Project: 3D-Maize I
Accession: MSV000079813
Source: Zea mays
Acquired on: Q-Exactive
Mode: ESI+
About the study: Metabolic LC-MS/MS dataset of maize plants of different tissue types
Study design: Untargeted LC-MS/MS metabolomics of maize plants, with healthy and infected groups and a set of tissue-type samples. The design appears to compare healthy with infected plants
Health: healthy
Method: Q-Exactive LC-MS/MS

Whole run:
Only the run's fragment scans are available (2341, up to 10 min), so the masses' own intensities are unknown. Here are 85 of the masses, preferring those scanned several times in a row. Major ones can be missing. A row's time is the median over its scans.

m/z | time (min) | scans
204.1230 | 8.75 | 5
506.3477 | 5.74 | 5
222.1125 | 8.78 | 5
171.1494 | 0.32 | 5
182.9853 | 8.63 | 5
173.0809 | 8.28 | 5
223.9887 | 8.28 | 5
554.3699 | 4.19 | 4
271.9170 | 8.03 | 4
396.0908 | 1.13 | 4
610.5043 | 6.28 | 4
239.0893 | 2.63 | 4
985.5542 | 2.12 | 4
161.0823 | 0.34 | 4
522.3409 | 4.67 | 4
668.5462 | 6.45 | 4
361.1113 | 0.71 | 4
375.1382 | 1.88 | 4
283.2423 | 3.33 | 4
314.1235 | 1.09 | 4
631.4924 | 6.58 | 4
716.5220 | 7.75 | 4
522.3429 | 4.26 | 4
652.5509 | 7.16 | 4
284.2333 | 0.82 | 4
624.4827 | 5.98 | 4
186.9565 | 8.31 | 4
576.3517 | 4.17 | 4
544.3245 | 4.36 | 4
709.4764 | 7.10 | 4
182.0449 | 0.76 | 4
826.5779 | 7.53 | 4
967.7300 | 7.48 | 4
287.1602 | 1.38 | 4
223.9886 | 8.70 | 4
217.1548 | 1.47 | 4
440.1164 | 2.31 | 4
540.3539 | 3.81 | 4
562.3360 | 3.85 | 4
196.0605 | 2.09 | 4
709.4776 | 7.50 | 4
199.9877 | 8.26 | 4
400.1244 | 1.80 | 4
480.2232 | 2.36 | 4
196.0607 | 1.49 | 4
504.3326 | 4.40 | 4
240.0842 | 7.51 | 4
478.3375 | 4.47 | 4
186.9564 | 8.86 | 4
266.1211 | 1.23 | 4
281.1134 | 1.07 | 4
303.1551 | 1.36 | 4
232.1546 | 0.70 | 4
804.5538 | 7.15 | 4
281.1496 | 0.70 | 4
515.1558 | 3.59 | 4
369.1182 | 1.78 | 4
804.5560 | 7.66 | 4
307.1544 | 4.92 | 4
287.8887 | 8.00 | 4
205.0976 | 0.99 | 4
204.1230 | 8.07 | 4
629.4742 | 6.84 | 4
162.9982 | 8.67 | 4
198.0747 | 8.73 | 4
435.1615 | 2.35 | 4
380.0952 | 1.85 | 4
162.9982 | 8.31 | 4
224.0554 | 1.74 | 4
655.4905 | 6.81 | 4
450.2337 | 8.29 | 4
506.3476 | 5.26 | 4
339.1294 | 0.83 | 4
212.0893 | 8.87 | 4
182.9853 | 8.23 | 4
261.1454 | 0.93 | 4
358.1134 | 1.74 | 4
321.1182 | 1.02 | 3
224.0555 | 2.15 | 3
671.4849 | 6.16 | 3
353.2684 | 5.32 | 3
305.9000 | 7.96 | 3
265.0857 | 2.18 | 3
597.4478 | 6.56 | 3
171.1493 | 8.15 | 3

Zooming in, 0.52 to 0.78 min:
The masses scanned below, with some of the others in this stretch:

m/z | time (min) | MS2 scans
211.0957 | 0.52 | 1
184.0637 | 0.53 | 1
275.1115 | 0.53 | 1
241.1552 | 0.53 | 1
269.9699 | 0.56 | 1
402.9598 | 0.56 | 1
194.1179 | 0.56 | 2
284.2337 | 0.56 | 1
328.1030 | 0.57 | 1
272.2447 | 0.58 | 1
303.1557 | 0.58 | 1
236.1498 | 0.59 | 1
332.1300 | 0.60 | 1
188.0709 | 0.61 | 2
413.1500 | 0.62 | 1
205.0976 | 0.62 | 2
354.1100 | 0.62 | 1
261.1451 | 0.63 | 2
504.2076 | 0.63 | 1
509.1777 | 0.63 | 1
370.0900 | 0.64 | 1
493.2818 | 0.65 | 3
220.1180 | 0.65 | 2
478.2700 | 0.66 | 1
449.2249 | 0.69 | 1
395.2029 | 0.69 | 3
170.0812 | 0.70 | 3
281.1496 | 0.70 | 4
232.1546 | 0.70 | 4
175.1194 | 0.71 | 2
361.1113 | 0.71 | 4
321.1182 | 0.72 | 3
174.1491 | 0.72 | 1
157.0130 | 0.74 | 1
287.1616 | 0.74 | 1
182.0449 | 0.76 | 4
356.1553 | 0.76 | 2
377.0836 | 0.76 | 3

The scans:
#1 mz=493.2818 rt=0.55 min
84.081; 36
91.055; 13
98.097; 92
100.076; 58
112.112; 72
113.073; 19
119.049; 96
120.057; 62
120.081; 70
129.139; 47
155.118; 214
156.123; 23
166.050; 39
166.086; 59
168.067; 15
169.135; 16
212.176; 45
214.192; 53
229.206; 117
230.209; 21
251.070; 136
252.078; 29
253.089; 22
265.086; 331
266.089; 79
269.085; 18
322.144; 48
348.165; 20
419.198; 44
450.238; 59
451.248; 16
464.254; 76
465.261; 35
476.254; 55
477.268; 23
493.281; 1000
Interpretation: Ion C28H37N4O4+, likely [M+H]+ of C28H36N4O4; structure open. Confidence 0.92.
Structure candidates for C28H36N4O4 [M+H]+, most likely first:
  O=C1C2c3cc(ccc3OC2c2ccc(O)cc2)C2CC(O)=NCCCN1CCCCNCCCN2 (0.27)
  O=C1CC2NCCCNCCCCN(CCCN1)C(=O)C=Cc1ccc(O)c(c1)Oc1ccc2cc1 (0.15)
  O=C1CC2NCCCNCCCCN(CCCN1)C(=O)C1c3c(cccc32)OC1c1ccc(O)cc1 (0.14)
  other (0.44)
Fragment ions:
  84.081 C5H10N+
  98.097 C6H12N+
  100.076 C5H10NO+
  112.112 C7H14N+
  119.049 C8H7O+
  120.057 C8H8O+•
  120.081 C8H10N+
  129.139 C7H17N2+
  155.118 C8H15N2O+
  166.050 C8H8NO3+
  166.086 C9H12NO2+
  212.176 C11H22N3O+
  214.192 C11H24N3O+
  251.070 C16H11O3+
  252.078 C14H10N3O2+
  265.086 C17H13O3+
  322.144 C20H20NO3+ (loss of C8H17N3O)
  419.198 C25H27N2O4+ (loss of C3H10N2)
  450.238 C26H32N3O4+ (loss of C2H5N)
  464.254 C27H34N3O4+ (loss of CH3N)
  476.254 C28H34N3O4+ (loss of NH3)
  493.281 C28H37N4O4+ (precursor)

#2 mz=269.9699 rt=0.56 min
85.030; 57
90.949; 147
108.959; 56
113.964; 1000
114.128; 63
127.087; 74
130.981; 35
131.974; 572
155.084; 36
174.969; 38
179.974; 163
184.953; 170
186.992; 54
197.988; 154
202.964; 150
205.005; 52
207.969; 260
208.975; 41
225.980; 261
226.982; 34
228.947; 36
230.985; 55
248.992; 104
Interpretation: Likely inorganic or metal-containing ion. Confidence 0.80.

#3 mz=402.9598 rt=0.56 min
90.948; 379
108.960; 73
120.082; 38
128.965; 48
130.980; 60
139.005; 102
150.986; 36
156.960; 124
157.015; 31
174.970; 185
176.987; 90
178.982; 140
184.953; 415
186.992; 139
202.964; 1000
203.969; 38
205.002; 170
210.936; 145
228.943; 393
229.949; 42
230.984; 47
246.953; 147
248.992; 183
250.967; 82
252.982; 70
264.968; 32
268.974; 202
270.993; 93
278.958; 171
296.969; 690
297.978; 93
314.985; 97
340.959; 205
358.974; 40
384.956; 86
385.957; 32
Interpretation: Likely inorganic or metal-containing ion. Confidence 0.80.

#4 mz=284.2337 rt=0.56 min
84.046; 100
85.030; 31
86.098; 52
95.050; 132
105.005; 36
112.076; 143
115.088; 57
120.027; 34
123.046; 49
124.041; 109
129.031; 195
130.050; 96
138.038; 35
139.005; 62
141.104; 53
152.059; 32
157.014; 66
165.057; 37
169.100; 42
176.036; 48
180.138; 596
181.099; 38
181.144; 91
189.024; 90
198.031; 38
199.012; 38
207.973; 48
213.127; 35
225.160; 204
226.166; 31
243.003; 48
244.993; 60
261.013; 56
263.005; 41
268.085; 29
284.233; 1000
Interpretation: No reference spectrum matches. Formula: undetermined. Losses from the precursor: C3H9N to 225.160. Small ions: 112.076 C6H10NO+, 95.050 C6H7O+.

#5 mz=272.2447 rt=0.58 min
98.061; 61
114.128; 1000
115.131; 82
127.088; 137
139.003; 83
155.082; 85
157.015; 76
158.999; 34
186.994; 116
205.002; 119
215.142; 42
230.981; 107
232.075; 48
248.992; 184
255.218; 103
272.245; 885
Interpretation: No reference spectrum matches. Formula: undetermined. Losses from the precursor: NH3 to 255.218.

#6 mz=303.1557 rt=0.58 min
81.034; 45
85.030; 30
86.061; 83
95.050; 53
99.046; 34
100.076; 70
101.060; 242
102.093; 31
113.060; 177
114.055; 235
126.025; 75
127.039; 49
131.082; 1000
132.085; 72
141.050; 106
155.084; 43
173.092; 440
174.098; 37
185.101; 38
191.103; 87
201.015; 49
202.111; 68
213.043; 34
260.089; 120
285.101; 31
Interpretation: [M+H]+ of C13H22N2O6; a weak lead is CC(=O)NC(CCCN(O)C(=O)C=C(C)CCO)C(=O)O or something close to it. Confidence 0.51.
Structure candidates for C13H22N2O6 [M+H]+, most likely first:
  CC(=O)NC(CCCN(O)C(=O)C=C(C)CCO)C(=O)O (0.37)
  other (0.63)
Fragment ions:
  81.034 C5H5O+
  95.050 C6H7O+
  100.076 C5H10NO+
  101.060 C5H9O2+
  113.060 C6H9O2+ (loss of C7H14N2O4)
  114.055 C5H8NO2+ (loss of C8H15NO4)
  127.039 C6H7O3+ (loss of C7H16N2O3)
  131.082 C5H11N2O2+ (loss of C8H12O4)
  141.050 C2H9N2O5+ (loss of C11H14O)
  173.092 C7H13N2O3+ (loss of C6H10O3)
  191.103 C7H15N2O4+ (loss of C6H8O2)

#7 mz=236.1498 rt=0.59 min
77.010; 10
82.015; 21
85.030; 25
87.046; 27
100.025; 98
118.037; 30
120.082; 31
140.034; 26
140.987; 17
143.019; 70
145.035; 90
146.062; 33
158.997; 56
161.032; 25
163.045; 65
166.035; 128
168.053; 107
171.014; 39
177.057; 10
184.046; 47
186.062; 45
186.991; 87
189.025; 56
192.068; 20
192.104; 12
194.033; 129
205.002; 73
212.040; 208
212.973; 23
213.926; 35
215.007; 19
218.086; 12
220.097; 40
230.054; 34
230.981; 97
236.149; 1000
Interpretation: Ion formula probably C10H22NO5+. Another ion of the same compound would help confirm this.

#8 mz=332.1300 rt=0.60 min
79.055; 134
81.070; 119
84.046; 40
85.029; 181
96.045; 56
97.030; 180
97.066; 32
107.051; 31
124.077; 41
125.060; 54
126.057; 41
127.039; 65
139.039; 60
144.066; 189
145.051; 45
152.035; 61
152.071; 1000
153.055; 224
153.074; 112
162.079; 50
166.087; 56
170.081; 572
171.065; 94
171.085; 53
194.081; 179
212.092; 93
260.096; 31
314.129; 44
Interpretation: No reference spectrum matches. Formula: undetermined. Small ions: 153.055 C8H9O3+, 152.071 C8H10NO2+, 144.066 C6H10NO3+, 139.039 C7H7O3+, 127.039 C6H7O3+, 125.060 C7H9O2+, 96.045 C5H6NO+, 85.029 C4H5O2+, 81.070 C6H9+, 79.055 C6H7+.

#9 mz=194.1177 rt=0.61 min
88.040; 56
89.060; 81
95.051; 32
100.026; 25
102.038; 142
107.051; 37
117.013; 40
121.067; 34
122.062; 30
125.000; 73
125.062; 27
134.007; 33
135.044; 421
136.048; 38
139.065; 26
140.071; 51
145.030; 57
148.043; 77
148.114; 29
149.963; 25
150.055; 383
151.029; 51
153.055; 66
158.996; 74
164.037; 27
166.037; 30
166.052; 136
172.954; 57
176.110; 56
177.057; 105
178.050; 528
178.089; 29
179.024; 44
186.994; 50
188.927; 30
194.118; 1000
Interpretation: Ion formula probably C11H16NO2+.

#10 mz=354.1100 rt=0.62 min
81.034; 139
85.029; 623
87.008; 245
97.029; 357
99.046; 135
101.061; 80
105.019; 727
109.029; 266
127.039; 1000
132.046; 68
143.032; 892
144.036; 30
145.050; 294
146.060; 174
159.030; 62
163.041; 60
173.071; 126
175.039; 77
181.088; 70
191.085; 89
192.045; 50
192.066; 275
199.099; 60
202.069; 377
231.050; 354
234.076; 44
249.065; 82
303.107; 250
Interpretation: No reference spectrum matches. Formula: undetermined. Small ions: 127.039 C6H7O3+, 109.029 C6H5O2+, 105.019 C3H5O4+, 97.029 C5H5O2+, 87.008 C3H3O3+, 85.029 C4H5O2+, 81.034 C5H5O+.

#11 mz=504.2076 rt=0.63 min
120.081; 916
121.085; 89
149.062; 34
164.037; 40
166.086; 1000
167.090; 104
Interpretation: Ion formula probably C22H34NO12+. Confidence 0.77.
Fragment ions:
  120.081 C8H10N+
  166.086 C9H12NO2+

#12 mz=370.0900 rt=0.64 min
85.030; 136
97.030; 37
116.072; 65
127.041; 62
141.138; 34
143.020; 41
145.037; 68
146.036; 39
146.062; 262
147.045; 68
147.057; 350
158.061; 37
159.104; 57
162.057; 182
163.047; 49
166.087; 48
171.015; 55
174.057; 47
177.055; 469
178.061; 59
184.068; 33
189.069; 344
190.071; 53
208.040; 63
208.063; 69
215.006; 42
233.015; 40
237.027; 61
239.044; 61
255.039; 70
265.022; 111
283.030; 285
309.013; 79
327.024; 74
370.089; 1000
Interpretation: Ion formula probably C14H21KNO8+. Another ion of the same compound would help confirm this.

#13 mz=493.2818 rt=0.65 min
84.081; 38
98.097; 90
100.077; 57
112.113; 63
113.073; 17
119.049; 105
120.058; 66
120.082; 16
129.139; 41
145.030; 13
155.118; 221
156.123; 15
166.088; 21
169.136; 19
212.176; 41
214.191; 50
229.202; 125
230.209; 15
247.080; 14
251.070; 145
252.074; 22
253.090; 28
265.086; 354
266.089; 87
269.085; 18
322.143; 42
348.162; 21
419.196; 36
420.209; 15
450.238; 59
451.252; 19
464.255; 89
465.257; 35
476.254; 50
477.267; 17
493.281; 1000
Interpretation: [M+H]+ of C28H36N4O4; a weak lead is O=C1C2c3cc(ccc3OC2c2ccc(O)cc2)C2CC(O)=NCCCN1CCCCNCCCN2 or something close to it. Confidence 0.52. Likely class: 2-arylbenzofuran flavonoids.
Structure candidates for C28H36N4O4 [M+H]+, most likely first:
  O=C1C2c3cc(ccc3OC2c2ccc(O)cc2)C2CC(O)=NCCCN1CCCCNCCCN2 (0.35)
  O=C1CC2NCCCNCCCCN(CCCN1)C(=O)C=Cc1ccc(O)c(c1)Oc1ccc2cc1 (0.12)
  O=C1CC2NCCCNCCCCN(CCCN1)C(=O)C1c3c(cccc32)OC1c1ccc(O)cc1 (0.11)
  O=C1CC2NCCCCNCCCN(CCCN1)C(=O)C1c3cc2ccc3OC1c1ccc(O)cc1 (0.06)
  other (0.36)
Fragment ions:
  84.081 C5H10N+
  98.097 C6H12N+
  112.113 C7H14N+
  119.049 C8H7O+
  120.058 C8H8O+•
  129.139 C7H17N2+
  155.118 C8H15N2O+
  212.176 C11H22N3O+
  214.191 C11H24N3O+
  229.202 C11H25N4O+
  251.070 C16H11O3+
  265.086 C17H13O3+
  348.162 C22H22NO3+ (loss of C6H15N3O)
  419.196 C25H27N2O4+ (loss of C3H10N2)
  450.238 C26H32N3O4+ (loss of C2H5N)
  464.255 C27H34N3O4+ (loss of CH3N)
  476.254 C28H34N3O4+ (loss of NH3)
  493.281 C28H37N4O4+ (precursor)

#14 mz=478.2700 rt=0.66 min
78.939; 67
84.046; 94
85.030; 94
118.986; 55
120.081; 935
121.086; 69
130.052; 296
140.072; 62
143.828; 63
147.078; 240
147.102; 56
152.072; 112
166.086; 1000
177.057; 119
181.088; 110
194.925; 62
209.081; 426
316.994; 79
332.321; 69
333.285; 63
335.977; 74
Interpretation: Ion formula probably C28H36N3O4+. Confidence 0.61.
Fragment ions:
  85.030 C4H5O2+
  120.081 C8H10N+
  140.072 C7H10NO2+
  147.102 C7H15O3+
  166.086 C9H12NO2+
  177.057 C13H7N+•
  209.081 C11H13O4+

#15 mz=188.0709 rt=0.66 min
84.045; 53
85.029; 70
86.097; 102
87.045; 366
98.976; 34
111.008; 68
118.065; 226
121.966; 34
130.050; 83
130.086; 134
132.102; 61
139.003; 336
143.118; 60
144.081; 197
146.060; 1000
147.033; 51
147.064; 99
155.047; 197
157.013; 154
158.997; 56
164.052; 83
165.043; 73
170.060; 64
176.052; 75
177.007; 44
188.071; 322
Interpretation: Ion formula probably C11H10NO2+. May be an in-source fragment. Confidence 0.78.
Fragment ions:
  84.045 C4H6NO+ (loss of C7H4O)
  85.029 C4H5O2+ (loss of C7H5N)
  118.065 C8H8N+ (loss of C3H2O2)
  144.081 C10H10N+ (loss of CO2)
  146.060 C9H8NO+ (loss of C2H2O)
  170.060 C11H8NO+ (loss of H2O)
  188.071 C11H10NO2+ (precursor)

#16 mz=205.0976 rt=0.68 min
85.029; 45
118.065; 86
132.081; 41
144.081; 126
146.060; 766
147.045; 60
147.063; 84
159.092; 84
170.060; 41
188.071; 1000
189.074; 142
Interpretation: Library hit: Tryptophan; C11H12N2O2; [M+H]+; O=C(O)C(N)Cc1c[nH]c2ccccc12. Alternative with the same formula: O=C(O)CNCc1c[nH]c2ccccc12.
Fragment ions:
  118.065 C8H8N+ (loss of C3H5NO2)
  132.081 C9H10N+ (loss of C2H3NO2)
  144.081 C10H10N+ (loss of CH3NO2)
  146.060 C9H8NO+ (loss of C2H5NO)
  159.092 C10H11N2+ (loss of CH2O2)
  170.060 C11H8NO+ (loss of H2O + NH3)
  188.071 C11H10NO2+ (loss of NH3)

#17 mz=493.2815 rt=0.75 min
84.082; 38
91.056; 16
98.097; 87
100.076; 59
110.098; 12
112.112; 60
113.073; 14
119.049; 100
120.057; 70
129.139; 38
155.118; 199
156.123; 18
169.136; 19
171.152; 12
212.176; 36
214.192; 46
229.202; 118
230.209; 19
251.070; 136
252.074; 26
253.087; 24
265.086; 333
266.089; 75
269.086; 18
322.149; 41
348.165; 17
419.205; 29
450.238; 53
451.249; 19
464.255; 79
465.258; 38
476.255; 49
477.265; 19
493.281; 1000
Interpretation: [M+H]+ of C28H36N4O4; a weak lead is O=C1C2c3cc(ccc3OC2c2ccc(O)cc2)C2CC(O)=NCCCN1CCCCNCCCN2 or something close to it. Confidence 0.52.
Structure candidates for C28H36N4O4 [M+H]+, most likely first:
  O=C1C2c3cc(ccc3OC2c2ccc(O)cc2)C2CC(O)=NCCCN1CCCCNCCCN2 (0.35)
  O=C1CC2NCCCNCCCCN(CCCN1)C(=O)C=Cc1ccc(O)c(c1)Oc1ccc2cc1 (0.12)
  O=C1CC2NCCCNCCCCN(CCCN1)C(=O)C1c3c(cccc32)OC1c1ccc(O)cc1 (0.11)
  O=C1CC2NCCCCNCCCN(CCCN1)C(=O)C1c3cc2ccc3OC1c1ccc(O)cc1 (0.06)
  other (0.36)
Fragment ions:
  84.082 C5H10N+
  98.097 C6H12N+
  100.076 C5H10NO+
  112.112 C7H14N+
  119.049 C8H7O+
  120.057 C8H8O+•
  129.139 C7H17N2+
  155.118 C8H15N2O+
  212.176 C11H22N3O+
  214.192 C11H24N3O+
  229.202 C11H25N4O+
  251.070 C16H11O3+
  253.087 C16H13O3+
  265.086 C17H13O3+
  450.238 C26H32N3O4+ (loss of C2H5N)
  464.255 C27H34N3O4+ (loss of CH3N)
  476.255 C28H34N3O4+ (loss of NH3)
  493.281 C28H37N4O4+ (precursor)

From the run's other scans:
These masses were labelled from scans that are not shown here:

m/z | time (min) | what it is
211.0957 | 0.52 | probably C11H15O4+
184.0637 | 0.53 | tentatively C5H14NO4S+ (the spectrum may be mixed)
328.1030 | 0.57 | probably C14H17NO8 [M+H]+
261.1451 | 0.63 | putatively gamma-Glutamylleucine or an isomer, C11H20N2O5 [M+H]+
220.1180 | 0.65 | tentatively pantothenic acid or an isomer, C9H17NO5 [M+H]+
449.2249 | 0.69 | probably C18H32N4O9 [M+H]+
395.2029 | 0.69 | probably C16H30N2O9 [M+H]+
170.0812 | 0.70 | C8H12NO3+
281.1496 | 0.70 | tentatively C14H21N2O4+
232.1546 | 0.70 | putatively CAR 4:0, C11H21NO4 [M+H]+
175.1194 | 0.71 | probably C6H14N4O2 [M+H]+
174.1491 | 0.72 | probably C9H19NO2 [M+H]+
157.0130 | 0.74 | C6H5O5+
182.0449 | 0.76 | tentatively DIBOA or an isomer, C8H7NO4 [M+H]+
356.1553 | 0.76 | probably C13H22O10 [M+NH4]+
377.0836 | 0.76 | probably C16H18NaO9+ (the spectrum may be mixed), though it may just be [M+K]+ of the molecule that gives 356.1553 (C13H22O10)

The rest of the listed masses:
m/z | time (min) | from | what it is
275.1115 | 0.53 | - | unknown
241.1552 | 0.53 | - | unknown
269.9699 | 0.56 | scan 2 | probably an inorganic or metal-containing ion
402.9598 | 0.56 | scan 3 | probably an inorganic or metal-containing ion
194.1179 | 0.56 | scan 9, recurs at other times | tentatively C11H16NO2+ (perhaps background, or a peak's tail)
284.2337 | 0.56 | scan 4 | unknown
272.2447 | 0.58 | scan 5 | unknown
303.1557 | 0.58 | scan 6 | tentatively CC(=O)NC(CCCN(O)C(=O)C=C(C)CCO)C(=O)O or an isomer, C13H22N2O6 [M+H]+
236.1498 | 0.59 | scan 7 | tentatively C10H22NO5+
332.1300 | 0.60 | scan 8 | unknown
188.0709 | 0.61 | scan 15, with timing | probably [M+H-NH3]+ of the molecule that gives 205.0976 (putatively Tryptophan or an isomer)
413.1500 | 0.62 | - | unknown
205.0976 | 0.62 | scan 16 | putatively Tryptophan or an isomer, C11H12N2O2 [M+H]+
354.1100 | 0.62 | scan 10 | unknown
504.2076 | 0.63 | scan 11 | tentatively C22H34NO12+
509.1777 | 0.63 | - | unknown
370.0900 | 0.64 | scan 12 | tentatively C14H21KNO8+
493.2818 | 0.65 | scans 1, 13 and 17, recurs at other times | tentatively O=C1C2c3cc(ccc3OC2c2ccc(O)cc2)C2CC(O)=NCCCN1CCCCNCCCN2 or an isomer, C28H36N4O4 [M+H]+ (perhaps background, or a peak's tail)
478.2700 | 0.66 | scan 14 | tentatively C28H36N3O4+
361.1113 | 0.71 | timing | probably [M+Na]+ of the molecule that gives 356.1553 (C13H22O10)
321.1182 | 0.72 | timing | probably [M+H-H2O]+ of the molecule that gives 356.1553 (C13H22O10)
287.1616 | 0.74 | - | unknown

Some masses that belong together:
- At 0.62 min, 2 masses probably come from one molecule, putatively Tryptophan or an isomer (C11H12N2O2): 205.0976 [M+H]+ and 188.0709 [M+H-NH3]+.
- At 0.76 min, 3 masses probably come from one molecule, C13H22O10: 356.1553 [M+NH4]+, 361.1113 [M+Na]+ and 321.1182 [M+H-H2O]+.